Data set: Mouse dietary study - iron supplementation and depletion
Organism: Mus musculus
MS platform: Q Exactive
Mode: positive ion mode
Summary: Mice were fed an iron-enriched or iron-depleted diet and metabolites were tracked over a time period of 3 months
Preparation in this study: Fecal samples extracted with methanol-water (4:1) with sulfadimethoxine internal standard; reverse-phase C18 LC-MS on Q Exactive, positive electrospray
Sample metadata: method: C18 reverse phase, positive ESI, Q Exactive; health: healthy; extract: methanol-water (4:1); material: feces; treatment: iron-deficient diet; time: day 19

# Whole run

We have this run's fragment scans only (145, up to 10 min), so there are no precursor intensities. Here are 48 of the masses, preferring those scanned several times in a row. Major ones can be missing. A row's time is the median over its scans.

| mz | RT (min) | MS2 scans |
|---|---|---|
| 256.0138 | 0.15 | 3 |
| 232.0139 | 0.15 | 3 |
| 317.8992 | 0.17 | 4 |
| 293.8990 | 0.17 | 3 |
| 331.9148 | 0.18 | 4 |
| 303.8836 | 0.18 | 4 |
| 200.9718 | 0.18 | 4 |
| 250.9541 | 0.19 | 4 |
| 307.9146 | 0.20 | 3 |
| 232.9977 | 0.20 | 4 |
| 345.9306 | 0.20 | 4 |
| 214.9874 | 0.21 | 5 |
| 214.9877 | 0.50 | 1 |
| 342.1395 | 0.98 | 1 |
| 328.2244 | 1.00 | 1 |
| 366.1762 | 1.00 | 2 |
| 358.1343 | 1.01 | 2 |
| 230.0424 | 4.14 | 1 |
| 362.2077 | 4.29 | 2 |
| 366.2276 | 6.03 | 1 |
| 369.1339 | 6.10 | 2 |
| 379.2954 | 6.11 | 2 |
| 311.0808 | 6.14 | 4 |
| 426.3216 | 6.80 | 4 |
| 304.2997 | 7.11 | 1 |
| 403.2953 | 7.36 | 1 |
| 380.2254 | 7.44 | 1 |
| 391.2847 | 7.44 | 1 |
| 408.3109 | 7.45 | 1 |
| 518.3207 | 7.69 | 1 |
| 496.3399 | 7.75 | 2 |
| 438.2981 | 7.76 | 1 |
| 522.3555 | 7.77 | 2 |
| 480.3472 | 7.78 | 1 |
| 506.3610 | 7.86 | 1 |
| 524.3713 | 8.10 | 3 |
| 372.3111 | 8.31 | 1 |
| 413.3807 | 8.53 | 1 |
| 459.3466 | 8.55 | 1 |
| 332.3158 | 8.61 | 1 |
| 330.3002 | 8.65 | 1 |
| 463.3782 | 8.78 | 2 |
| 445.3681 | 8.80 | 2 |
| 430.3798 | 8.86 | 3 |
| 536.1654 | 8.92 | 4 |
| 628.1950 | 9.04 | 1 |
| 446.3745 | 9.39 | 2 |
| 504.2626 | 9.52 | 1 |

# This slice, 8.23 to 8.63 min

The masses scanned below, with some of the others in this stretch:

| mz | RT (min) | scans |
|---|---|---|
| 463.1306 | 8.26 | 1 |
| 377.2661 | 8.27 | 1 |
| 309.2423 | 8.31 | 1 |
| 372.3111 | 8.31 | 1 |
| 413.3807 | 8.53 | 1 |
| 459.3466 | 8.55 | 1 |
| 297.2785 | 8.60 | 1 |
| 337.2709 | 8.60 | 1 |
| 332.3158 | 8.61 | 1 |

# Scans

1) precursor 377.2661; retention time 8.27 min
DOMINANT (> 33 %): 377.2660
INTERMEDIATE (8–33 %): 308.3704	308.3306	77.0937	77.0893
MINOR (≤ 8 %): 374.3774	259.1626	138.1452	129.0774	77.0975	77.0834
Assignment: Composition C21H38NaO4+; not identified further. This ion alone may not settle the call.

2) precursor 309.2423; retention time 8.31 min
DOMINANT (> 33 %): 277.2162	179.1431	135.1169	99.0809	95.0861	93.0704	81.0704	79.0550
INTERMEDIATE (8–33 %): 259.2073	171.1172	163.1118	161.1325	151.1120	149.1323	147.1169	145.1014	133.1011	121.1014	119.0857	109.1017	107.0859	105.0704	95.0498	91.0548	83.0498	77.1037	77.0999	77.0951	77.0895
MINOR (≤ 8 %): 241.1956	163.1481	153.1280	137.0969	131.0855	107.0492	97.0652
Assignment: A weak lead: FA 18:3;O methyl ester, C19H32O3, [M+H]+. Confidence 0.63.
Peak formulas, by exact mass:
- 277.2162 = C18H29O2+
- 259.2073 = C18H27O+
- 241.1956 = C18H25+
- 179.1431 = C12H19O+
- 163.1481 = C12H19+
- 163.1118 = C11H15O+
- 161.1325 = C12H17+
- 153.1280 = C10H17O+
- 151.1120 = C10H15O+
- 149.1323 = C11H17+
- 147.1169 = C11H15+
- 145.1014 = C11H13+
- 137.0969 = C9H13O+
- 135.1169 = C10H15+
- 133.1011 = C10H13+
- 131.0855 = C10H11+
- 121.1014 = C9H13+
- 119.0857 = C9H11+
- 109.1017 = C8H13+
- 107.0859 = C8H11+
- 107.0492 = C7H7O+
- 105.0704 = C8H9+
- 99.0809 = C6H11O+
- 97.0652 = C6H9O+
- 95.0861 = C7H11+
- 95.0498 = C6H7O+
- 93.0704 = C7H9+
- 91.0548 = C7H7+
- 83.0498 = C5H7O+
- 81.0704 = C6H9+
- 79.0550 = C6H7+

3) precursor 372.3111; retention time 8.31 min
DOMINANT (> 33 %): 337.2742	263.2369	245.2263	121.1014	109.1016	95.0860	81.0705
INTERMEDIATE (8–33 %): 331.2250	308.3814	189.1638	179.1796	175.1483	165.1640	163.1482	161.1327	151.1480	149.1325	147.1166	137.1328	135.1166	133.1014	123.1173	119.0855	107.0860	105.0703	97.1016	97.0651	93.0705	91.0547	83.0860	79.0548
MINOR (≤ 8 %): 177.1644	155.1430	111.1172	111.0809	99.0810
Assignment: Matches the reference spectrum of MG 18:2: C21H38O4, ion [M+NH4]+. The chain is known only by its carbons and double bonds. Belongs to monoacylglycerol.
Peak formulas, by exact mass:
- 337.2742 = C21H37O3+
- 263.2369 = C18H31O+
- 245.2263 = C18H29+
- 189.1638 = C14H21+
- 179.1796 = C13H23+
- 177.1644 = C13H21+
- 175.1483 = C13H19+
- 165.1640 = C12H21+
- 163.1482 = C12H19+
- 161.1327 = C12H17+
- 155.1430 = C10H19O+
- 151.1480 = C11H19+
- 149.1325 = C11H17+
- 147.1166 = C11H15+
- 137.1328 = C10H17+
- 135.1166 = C10H15+
- 133.1014 = C10H13+
- 123.1173 = C9H15+
- 121.1014 = C9H13+
- 119.0855 = C9H11+
- 111.1172 = C8H15+
- 111.0809 = C7H11O+
- 109.1016 = C8H13+
- 107.0860 = C8H11+
- 105.0703 = C8H9+
- 99.0810 = C6H11O+
- 97.1016 = C7H13+
- 97.0651 = C6H9O+
- 95.0860 = C7H11+
- 93.0705 = C7H9+
- 91.0547 = C7H7+
- 83.0860 = C6H11+
- 81.0705 = C6H9+
- 79.0548 = C6H7+

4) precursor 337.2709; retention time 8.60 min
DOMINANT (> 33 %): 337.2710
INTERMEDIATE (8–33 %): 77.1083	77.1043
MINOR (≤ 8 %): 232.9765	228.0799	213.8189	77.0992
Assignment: Composition C19H38NaO3+; not identified further. This ion alone may not settle the call.

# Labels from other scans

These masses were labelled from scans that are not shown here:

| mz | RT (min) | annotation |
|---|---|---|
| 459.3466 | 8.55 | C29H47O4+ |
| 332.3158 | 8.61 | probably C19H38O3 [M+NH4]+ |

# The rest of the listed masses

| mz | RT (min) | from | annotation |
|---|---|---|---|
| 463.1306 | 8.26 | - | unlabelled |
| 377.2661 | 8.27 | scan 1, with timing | probably [M+Na]+ of the molecule that gives 372.3111 (putatively MG 18:2) |
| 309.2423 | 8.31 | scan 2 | tentatively FA 18:3;O methyl ester, C19H32O3 [M+H]+ |
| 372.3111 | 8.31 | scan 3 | putatively MG 18:2, C21H38O4 [M+NH4]+ |
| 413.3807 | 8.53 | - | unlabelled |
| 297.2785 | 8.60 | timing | probably [M+H-H2O]+ of the molecule that gives 332.3158 (C19H38O3) |
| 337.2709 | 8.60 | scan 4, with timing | probably [M+Na]+ of the molecule that gives 332.3158 (C19H38O3) |

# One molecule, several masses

- At 8.31 min, 2 masses probably come from one molecule, putatively MG 18:2 (C21H38O4): 372.3111 [M+NH4]+ and 377.2661 [M+Na]+.
- At 8.61 min, 3 masses probably come from one molecule, C19H38O3: 332.3158 [M+NH4]+, 337.2709 [M+Na]+ and 297.2785 [M+H-H2O]+.